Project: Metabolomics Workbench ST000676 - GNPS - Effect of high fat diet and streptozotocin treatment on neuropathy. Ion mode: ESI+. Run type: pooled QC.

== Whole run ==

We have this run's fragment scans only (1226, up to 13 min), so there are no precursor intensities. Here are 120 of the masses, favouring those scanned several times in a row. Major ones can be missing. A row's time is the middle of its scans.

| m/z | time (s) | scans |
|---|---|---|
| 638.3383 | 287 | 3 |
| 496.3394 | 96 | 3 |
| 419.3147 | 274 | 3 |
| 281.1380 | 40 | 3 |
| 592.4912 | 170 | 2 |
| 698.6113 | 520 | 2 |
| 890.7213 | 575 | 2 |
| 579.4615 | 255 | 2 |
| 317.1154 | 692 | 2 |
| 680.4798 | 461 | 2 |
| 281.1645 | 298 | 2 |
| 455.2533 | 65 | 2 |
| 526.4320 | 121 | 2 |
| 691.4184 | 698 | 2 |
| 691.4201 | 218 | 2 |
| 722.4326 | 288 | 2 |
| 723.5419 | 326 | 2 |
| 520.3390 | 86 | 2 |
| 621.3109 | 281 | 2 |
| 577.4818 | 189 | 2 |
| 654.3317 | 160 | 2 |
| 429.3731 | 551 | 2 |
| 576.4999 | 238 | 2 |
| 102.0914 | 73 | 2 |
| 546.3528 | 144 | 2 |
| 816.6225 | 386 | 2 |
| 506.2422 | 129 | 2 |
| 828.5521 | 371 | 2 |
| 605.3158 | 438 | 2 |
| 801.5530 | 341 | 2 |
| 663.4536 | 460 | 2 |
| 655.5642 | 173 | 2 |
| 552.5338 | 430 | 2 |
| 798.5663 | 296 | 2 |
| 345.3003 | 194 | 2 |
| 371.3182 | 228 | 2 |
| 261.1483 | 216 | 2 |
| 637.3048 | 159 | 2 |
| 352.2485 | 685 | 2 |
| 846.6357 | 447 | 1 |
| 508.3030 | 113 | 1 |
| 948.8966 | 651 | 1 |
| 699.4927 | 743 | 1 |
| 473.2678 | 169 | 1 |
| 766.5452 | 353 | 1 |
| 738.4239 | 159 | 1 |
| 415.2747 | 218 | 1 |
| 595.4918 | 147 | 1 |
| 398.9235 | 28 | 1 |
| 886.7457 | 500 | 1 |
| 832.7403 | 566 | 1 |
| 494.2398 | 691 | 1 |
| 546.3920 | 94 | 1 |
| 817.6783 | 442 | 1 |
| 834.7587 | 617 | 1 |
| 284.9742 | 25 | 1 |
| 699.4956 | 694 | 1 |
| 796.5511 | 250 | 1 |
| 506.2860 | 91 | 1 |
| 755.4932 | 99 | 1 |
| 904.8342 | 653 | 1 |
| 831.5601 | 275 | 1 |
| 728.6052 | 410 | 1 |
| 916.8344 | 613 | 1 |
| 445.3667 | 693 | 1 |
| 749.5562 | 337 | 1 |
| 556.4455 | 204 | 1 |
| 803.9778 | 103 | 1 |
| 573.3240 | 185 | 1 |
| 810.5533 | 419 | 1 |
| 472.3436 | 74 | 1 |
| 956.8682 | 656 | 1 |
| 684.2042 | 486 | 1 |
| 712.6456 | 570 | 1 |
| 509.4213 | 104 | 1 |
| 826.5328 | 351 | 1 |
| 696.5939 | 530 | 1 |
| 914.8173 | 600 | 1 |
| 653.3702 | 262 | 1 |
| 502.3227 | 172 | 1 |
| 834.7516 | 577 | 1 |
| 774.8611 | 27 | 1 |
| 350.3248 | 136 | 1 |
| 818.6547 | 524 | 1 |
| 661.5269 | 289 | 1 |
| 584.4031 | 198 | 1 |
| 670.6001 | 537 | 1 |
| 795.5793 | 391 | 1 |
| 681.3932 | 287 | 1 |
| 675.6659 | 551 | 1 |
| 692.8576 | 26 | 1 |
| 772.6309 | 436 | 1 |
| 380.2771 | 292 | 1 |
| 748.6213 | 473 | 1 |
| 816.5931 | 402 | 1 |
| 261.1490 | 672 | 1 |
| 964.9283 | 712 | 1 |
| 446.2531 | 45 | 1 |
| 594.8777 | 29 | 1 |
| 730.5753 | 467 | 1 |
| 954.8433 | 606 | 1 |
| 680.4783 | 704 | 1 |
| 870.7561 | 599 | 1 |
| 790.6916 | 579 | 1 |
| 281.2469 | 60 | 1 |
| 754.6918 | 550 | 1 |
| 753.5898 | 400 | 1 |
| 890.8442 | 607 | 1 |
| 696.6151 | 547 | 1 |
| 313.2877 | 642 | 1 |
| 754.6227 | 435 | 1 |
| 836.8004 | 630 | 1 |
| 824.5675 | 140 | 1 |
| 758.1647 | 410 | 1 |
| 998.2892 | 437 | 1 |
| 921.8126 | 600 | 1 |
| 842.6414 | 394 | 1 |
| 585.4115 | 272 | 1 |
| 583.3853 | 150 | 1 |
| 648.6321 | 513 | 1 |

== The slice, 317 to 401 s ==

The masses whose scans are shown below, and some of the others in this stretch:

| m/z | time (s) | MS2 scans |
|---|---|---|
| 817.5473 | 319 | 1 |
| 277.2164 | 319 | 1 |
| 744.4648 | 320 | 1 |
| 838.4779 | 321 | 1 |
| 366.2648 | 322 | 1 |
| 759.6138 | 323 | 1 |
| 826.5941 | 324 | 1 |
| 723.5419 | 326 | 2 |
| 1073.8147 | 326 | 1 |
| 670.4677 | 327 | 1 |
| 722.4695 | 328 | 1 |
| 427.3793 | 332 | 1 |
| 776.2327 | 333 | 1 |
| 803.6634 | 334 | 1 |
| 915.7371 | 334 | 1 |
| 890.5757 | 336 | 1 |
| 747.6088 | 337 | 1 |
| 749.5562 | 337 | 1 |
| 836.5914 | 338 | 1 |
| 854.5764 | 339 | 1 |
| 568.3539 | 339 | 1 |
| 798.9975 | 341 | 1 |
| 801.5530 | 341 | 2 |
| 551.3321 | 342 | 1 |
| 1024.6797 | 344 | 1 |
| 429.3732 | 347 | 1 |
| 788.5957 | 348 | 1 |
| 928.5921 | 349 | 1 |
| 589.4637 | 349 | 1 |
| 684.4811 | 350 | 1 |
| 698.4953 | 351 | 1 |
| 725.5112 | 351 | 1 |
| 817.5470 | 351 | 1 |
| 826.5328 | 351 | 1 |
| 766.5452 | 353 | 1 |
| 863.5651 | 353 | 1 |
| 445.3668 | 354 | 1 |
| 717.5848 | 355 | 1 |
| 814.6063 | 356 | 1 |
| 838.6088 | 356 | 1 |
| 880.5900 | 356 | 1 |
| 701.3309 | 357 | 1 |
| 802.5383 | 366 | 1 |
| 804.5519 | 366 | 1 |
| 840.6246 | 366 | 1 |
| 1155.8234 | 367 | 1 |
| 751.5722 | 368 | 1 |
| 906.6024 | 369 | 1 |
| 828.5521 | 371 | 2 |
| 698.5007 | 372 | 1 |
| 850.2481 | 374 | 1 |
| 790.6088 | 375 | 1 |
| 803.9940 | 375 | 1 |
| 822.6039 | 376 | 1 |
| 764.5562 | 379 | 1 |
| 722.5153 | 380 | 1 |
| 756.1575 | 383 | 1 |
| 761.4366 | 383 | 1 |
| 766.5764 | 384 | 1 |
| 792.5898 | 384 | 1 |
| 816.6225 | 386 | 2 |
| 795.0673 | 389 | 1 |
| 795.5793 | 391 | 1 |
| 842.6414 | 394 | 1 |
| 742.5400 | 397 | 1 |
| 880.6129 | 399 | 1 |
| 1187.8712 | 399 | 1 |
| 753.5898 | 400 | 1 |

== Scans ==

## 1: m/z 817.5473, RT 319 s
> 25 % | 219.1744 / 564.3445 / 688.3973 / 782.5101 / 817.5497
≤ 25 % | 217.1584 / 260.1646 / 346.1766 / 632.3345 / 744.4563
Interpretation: C48H73N4O7+; most likely C48H69N3O7 as [M+NH4]+. No structure assigned. Likely class: Benzene and substituted derivatives.
Peak formulas, by exact mass:
217.1584 C15H21O+
219.1744 C15H23O+
260.1646 C16H22NO2+
346.1766 C18H24N3O4+
564.3445 C33H46N3O5+
632.3345 C36H46N3O7+
688.3973 C40H54N3O7+
744.4563 C44H62N3O7+
782.5101 C48H68N3O6+
817.5497 C48H73N4O7+ (precursor)
Chance of each structure for C48H69N3O7 [M+NH4]+:
CC(C)(C)c1cc(Cn2c(=O)n(Cc3cc(C(C)(C)C)c(O)c(C(C)(C)C)c3)c(=O)n(C(O)c3cc(C(C)(C)C)c(O)c(C(C)(C)C)c3)c2=O)cc(C(C)(C)C)c1O (in silico) (0.12)
CC(C)(C)c1cc(Cn2c(=O)n(Cc3cc(C(C)(C)C)c(O)c(C(C)(C)C)c3)c(=O)n(Cc3cc(C(C)(C)C)c(O)c(C(C)(C)CO)c3)c2=O)cc(C(C)(C)C)c1O (in silico) (0.04)
not listed (0.84)

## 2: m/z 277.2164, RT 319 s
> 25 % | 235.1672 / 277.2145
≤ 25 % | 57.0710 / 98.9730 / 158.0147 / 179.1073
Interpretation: Tentative composition C18H29O2+. The call may need more than this one scan.

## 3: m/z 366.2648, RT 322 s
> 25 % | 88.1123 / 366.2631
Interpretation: Tentative composition C21H36NO4+.
Peak formulas, by exact mass:
88.1123 C5H14N+
366.2631 C21H36NO4+ (precursor)

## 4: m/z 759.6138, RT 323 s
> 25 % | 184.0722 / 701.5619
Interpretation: Tentative composition C44H85N2NaO4P+. This scan alone may not settle the call.
Peak formulas, by exact mass:
701.5619 C42H79NaO4P+

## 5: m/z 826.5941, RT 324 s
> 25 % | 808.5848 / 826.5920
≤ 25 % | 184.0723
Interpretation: Tentatively the lipid PC 38:4;O (C46H84NO9P, [M+H]+). This scan alone may not settle the call.
Peak formulas, by exact mass:
184.0723 C5H15NO4P+
808.5848 C46H83NO8P+
826.5920 C46H85NO9P+ (precursor)

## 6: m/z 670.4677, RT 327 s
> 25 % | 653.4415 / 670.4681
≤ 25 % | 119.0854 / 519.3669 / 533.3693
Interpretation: C40H64NO7+; most likely C40H60O7 as [M+NH4]+. No structure assigned.
Peak formulas, by exact mass:
119.0854 C9H11+
519.3669 C31H51O6+
653.4415 C40H61O7+
670.4681 C40H64NO7+ (precursor)

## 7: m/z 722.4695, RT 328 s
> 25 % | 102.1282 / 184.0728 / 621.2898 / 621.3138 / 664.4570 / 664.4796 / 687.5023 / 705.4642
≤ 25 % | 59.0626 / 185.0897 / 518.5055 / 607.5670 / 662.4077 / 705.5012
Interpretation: By mass alone: 102.1282 C6H16N+.

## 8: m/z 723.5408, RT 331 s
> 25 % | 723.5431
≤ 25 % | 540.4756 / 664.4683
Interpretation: Tentatively the lipid SM 34:2;O2 (C39H77N2O6P, [M+Na]+).
Peak formulas, by exact mass:
664.4683 C36H68NNaO6P+
723.5431 C39H77N2NaO6P+ (precursor)

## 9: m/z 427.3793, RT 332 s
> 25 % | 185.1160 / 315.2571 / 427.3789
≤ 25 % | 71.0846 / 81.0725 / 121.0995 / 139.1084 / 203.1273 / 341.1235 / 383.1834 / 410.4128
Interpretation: Ion formula C26H51O4+; adduct and structure open. This scan alone may not settle the call.

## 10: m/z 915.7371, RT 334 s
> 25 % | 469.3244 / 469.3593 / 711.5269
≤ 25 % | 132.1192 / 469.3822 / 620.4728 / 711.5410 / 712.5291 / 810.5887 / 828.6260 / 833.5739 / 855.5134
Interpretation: Tentative composition C58H100NaO6+. This scan alone may not settle the call.

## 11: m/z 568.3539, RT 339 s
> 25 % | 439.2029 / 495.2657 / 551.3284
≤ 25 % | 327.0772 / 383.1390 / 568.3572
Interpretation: C34H51NO4P+; most likely C34H47O4P as [M+NH4]+. No structure assigned.
Peak formulas, by exact mass:
327.0772 C18H16O4P+
383.1390 C22H24O4P+
439.2029 C26H32O4P+
495.2657 C30H40O4P+
551.3284 C34H48O4P+
568.3572 C34H51NO4P+ (precursor)
Chance of each structure for C34H47O4P [M+NH4]+:
bis(2,4-ditert-butylphenyl) phenyl phosphate, CC(C)(C)c1ccc(OP(=O)(Oc2ccccc2)Oc2ccc(C(C)(C)C)cc2C(C)(C)C)c(C(C)(C)C)c1 (0.22)
CC(C)(C)c1ccc(OP(=O)(Oc2ccc(C(C)(C)C)cc2)Oc2ccc(C(C)(C)C)cc2C(C)(C)C)cc1 (in silico) (0.12)
not listed (0.66)

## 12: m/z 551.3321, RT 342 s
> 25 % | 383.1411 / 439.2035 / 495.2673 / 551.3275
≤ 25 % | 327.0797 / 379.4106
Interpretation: [M+H]+ of C34H47O4P; best candidate, uncertain: bis(2,4-ditert-butylphenyl) phenyl phosphate, CC(C)(C)c1ccc(OP(=O)(Oc2ccccc2)Oc2ccc(C(C)(C)C)cc2C(C)(C)C)c(C(C)(C)C)c1. Likely class: Organic phosphoric acids and derivatives. This scan alone may not settle the call.
Peak formulas, by exact mass:
327.0797 C18H16O4P+
383.1411 C22H24O4P+
439.2035 C26H32O4P+
495.2673 C30H40O4P+
551.3275 C34H48O4P+ (precursor)
Chance of each structure for C34H47O4P [M+H]+:
bis(2,4-ditert-butylphenyl) phenyl phosphate, CC(C)(C)c1ccc(OP(=O)(Oc2ccccc2)Oc2ccc(C(C)(C)C)cc2C(C)(C)C)c(C(C)(C)C)c1 (0.56)
not listed (0.44)

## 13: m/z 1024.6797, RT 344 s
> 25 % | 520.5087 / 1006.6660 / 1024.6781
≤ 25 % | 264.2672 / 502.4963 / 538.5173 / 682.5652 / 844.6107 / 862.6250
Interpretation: C52H98NO18+; most likely C52H97NO18 as [M+H]+. No structure assigned. Likely class: Sphingolipids.
Peak formulas, by exact mass:
264.2672 C18H34N+
502.4963 C34H64NO+
682.5652 C40H76NO7+
844.6107 C46H86NO12+
862.6250 C46H88NO13+
1006.6660 C52H96NO17+
1024.6781 C52H98NO18+ (precursor)
Chance of each structure for C52H97NO18 [M+H]+:
CCCCCCCCCCCCCC=CC(O)C(COC1OC(CO)C(OC2OC(CO)C(OC3OC(CO)C(O)C(O)C3O)C(O)C2O)C(O)C1O)NC(=O)CCCCCCCCCCCCCCC (0.27)
iGb3Cer d18:1/16:0, CCCCCCCCCCCCCC=CC(O)C(COC1OC(CO)C(OC2OC(CO)C(O)C(OC3OC(CO)C(O)C(O)C3O)C2O)C(O)C1O)NC(=O)CCCCCCCCCCCCCCC (0.07)
CCCCCCCCCCCCCC=CC(O)C(COC1OC(COC2OC(COC3OC(CO)C(O)C(O)C3O)C(O)C(O)C2O)C(O)C(O)C1O)NC(=O)CCCCCCCCCCCCCCC (0.04)
not listed (0.62)

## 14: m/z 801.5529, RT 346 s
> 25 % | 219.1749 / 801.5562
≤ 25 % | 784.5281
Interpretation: [M+NH4]+ of C48H69N3O6; best candidate, uncertain: Irganox 3114, CC(C)(C)c1cc(Cn2c(=O)n(Cc3cc(C(C)(C)C)c(O)c(C(C)(C)C)c3)c(=O)n(Cc3cc(C(C)(C)C)c(O)c(C(C)(C)C)c3)c2=O)cc(C(C)(C)C)c1O. Likely class: Benzene and substituted derivatives.
Peak formulas, by exact mass:
219.1749 C15H23O+
784.5281 C48H70N3O6+
801.5562 C48H73N4O6+ (precursor)
Chance of each structure for C48H69N3O6 [M+NH4]+:
Irganox 3114, CC(C)(C)c1cc(Cn2c(=O)n(Cc3cc(C(C)(C)C)c(O)c(C(C)(C)C)c3)c(=O)n(Cc3cc(C(C)(C)C)c(O)c(C(C)(C)C)c3)c2=O)cc(C(C)(C)C)c1O (0.65)
not listed (0.35)

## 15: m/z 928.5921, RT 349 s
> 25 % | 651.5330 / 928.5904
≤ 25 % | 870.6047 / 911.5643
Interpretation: Tentatively the lipid PI 40:6 (C49H83O13P, [M+NH4]+).
Peak formulas, by exact mass:
911.5643 C49H84O13P+
928.5904 C49H87NO13P+ (precursor)

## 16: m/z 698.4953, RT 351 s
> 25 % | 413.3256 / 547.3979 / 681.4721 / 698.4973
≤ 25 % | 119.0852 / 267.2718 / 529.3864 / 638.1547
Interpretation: Tentative composition C42H68NO7+.
Peak formulas, by exact mass:
119.0852 C9H11+
413.3256 C24H45O5+
529.3864 C33H53O5+
547.3979 C33H55O6+
681.4721 C42H65O7+
698.4973 C42H68NO7+ (precursor)
Chance of each structure for C42H64O7 [M+NH4]+:
CCCCCCCCCCCCCCCCCC(=O)OCC(O)C1OC(c2ccc(C)c(C)c2)OC2COC(c3ccc(C)c(C)c3)OC21 (0.23)
not listed (0.77)

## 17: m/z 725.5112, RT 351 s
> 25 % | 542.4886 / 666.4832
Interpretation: Tentative composition C41H74O8P+. This scan alone may not settle the call.

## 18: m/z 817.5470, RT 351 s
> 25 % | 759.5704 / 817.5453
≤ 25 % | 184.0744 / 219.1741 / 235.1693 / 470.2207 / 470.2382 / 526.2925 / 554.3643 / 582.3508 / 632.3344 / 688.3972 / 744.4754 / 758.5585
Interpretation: Tentative composition C48H73N4O7+. Likely class: Benzene and substituted derivatives. This scan alone may not settle the call.
Peak formulas, by exact mass:
219.1741 C15H23O+
235.1693 C15H23O2+
554.3643 C37H48NO3+
582.3508 C33H48N3O6+
632.3344 C36H46N3O7+
688.3972 C40H54N3O7+
817.5453 C48H73N4O7+ (precursor)
Chance of each structure for C48H69N3O7 [M+NH4]+:
CC(C)(C)c1cc(Cn2c(=O)n(Cc3cc(C(C)(C)C)c(O)c(C(C)(C)C)c3)c(=O)n(Cc3cc(C(C)(C)C)c(O)c(C(C)(C)CO)c3)c2=O)cc(C(C)(C)C)c1O (in silico) (0.07)
CC(C)(C)c1cc(Cn2c(=O)n(Cc3cc(C(C)(C)C)c(O)c(C(C)(C)C)c3)c(=O)n(Cc3cc(C(C)(C)C)c(O)c(C(C)(C)C)c3O)c2=O)cc(C(C)(C)C)c1O (in silico) (0.05)
not listed (0.88)

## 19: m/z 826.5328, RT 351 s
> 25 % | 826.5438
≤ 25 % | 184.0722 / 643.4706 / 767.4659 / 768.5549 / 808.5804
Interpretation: Tentative composition C46H78NNaO8P+. This scan alone may not settle the call.

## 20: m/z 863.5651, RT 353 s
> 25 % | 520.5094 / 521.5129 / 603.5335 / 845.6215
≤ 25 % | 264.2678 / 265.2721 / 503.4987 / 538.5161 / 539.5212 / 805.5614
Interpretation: Tentative composition C45H84O13P+.

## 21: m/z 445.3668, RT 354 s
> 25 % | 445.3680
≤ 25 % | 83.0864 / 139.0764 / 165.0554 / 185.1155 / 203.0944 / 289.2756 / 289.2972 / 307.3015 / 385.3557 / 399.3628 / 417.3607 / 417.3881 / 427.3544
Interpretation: Ion formula C29H49O3+; adduct and structure open. This scan alone may not settle the call.
Peak formulas, by exact mass:
83.0864 C6H11+
139.0764 C8H11O2+
165.0554 C9H9O3+
289.2756 C17H37O3+
307.3015 C21H39O+
399.3628 C28H47O+
427.3544 C29H47O2+
445.3680 C29H49O3+ (precursor)

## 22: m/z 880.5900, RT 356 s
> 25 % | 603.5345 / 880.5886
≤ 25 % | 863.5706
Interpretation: phosphatidylinositol; PI 36:2; C45H83O13P; [M+NH4]+.
Peak formulas, by exact mass:
603.5345 C39H71O4+
863.5706 C45H84O13P+
880.5886 C45H87NO13P+ (precursor)

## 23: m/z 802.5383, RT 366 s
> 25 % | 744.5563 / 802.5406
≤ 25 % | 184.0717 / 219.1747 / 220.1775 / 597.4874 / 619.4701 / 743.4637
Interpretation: Tentative composition C46H77NO8P+.

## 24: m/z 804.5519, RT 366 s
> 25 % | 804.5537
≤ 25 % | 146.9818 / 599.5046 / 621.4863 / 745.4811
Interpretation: C44H80NNaO8P+; most likely C44H80NO8P as [M+Na]+. No structure assigned. Likely class: Glycerophospholipids.
Peak formulas, by exact mass:
146.9818 C2H5NaO4P+
745.4811 C41H71NaO8P+
804.5537 C44H80NNaO8P+ (precursor)

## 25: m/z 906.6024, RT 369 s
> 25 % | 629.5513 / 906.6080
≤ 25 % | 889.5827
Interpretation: Tentatively the lipid PI 38:3 (C47H85O13P, [M+NH4]+).
Peak formulas, by exact mass:
629.5513 C41H73O4+
889.5827 C47H86O13P+
906.6080 C47H89NO13P+ (precursor)

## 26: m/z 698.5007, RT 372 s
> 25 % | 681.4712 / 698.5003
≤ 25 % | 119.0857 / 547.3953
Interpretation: Tentative composition C42H68NO7+.
Peak formulas, by exact mass:
119.0857 C9H11+
681.4712 C42H65O7+
698.5003 C42H68NO7+ (precursor)
Chance of each structure for C42H64O7 [M+NH4]+:
CCCCCCCCCCCCCCCCCC(=O)OCC(O)C1OC(c2ccc(C)c(C)c2)OC2COC(c3ccc(C)c(C)c3)OC21 (0.14)
not listed (0.86)

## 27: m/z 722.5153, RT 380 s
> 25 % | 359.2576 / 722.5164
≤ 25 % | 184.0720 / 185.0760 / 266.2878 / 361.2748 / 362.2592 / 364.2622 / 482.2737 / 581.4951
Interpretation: Ion formula C41H73NO7P+; adduct and structure open. Likely class: Glycerophospholipids.
Peak formulas, by exact mass:
184.0720 C5H15NO4P+
359.2576 C23H35O3+
361.2748 C23H37O3+
581.4951 C39H65O3+
722.5164 C41H73NO7P+ (precursor)

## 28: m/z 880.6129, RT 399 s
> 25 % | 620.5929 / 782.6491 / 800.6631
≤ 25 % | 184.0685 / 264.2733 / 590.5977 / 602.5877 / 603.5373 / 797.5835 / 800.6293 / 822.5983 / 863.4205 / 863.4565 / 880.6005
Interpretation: C46H90NO12S+; most likely C46H89NO12S as [M+H]+. No structure assigned. Likely class: Sphingolipids.
Peak formulas, by exact mass:
602.5877 C40H76NO2+
782.6491 C46H88NO8+
797.5835 C42H85O11S+
800.6293 C45H86NO10+
800.6631 C46H90NO9+

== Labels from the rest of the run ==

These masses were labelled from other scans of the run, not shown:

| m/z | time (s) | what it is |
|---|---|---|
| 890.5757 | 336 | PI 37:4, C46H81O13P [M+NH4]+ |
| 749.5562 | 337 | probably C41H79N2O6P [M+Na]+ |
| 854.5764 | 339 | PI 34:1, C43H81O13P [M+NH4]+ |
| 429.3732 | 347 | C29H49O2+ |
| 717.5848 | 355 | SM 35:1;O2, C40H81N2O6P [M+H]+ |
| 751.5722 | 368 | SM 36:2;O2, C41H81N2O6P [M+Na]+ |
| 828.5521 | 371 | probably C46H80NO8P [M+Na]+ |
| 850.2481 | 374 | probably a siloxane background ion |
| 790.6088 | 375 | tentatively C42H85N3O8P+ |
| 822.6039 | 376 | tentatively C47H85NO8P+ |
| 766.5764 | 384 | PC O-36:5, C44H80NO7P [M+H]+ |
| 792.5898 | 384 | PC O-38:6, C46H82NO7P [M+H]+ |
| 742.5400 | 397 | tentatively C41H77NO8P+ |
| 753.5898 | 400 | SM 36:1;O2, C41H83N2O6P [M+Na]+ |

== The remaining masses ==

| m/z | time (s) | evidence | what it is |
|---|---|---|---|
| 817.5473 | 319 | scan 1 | probably C48H69N3O7 [M+NH4]+ |
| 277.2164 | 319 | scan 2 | tentatively C18H29O2+ |
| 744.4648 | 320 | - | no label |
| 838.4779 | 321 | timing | probably [M+K]+ of the molecule that gives 817.5473 (C48H69N3O7) |
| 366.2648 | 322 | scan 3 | tentatively C21H36NO4+ |
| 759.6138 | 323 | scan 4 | tentatively C44H85N2NaO4P+ |
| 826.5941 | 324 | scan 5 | tentatively PC 38:4;O, C46H84NO9P [M+H]+ |
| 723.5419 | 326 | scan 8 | tentatively SM 34:2;O2, C39H77N2O6P [M+Na]+ |
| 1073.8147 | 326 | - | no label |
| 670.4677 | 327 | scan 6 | probably C40H60O7 [M+NH4]+ |
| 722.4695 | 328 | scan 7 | no label |
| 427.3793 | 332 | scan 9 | probably C26H51O4+ |
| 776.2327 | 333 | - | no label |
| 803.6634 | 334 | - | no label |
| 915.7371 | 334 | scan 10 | tentatively C58H100NaO6+ |
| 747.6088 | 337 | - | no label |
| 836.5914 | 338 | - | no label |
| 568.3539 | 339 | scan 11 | probably C34H47O4P [M+NH4]+ |
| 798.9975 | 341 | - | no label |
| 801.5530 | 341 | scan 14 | tentatively Irganox 3114, C48H69N3O6 [M+NH4]+, usually a lab contaminant |
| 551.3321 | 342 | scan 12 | tentatively bis(2,4-ditert-butylphenyl) phenyl phosphate, C34H47O4P [M+H]+, usually a lab contaminant |
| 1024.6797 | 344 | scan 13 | probably C52H97NO18 [M+H]+ |
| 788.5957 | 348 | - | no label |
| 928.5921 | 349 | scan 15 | tentatively PI 40:6, C49H83O13P [M+NH4]+ |
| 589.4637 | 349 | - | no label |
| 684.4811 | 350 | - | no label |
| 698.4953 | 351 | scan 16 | tentatively C42H68NO7+ |
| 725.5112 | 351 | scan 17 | tentatively C41H74O8P+ |
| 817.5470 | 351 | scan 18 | tentatively C48H73N4O7+ |
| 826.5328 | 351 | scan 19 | tentatively C46H78NNaO8P+ |
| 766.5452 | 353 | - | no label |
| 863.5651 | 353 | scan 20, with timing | probably [M+H]+ of the molecule that gives 880.5900 (PI 36:2) |
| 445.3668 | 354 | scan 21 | probably C29H49O3+ |
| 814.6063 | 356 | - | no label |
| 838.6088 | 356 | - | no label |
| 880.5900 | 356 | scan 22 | PI 36:2, C45H83O13P [M+NH4]+ |
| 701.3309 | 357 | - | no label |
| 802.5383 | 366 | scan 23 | tentatively C46H77NO8P+ |
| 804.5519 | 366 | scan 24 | probably C44H80NO8P [M+Na]+ |
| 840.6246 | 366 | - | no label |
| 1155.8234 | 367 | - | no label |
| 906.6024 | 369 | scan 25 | tentatively PI 38:3, C47H85O13P [M+NH4]+ |
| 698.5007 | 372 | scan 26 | tentatively C42H68NO7+ |
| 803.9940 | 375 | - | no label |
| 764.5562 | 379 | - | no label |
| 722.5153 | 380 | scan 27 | C41H73NO7P+ |
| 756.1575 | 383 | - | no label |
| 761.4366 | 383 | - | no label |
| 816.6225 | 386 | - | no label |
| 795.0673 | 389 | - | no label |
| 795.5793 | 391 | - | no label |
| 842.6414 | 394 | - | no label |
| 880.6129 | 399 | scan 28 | probably C46H89NO12S [M+H]+ |
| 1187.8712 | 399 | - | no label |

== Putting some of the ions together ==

- At 319 s, 2 masses probably come from one molecule, C48H69N3O7: 817.5473 [M+NH4]+ and 838.4779 [M+K]+.
- At 356 s, 2 masses probably come from one molecule, PI 36:2 (C45H83O13P): 880.5900 [M+NH4]+ and 863.5651 [M+H]+.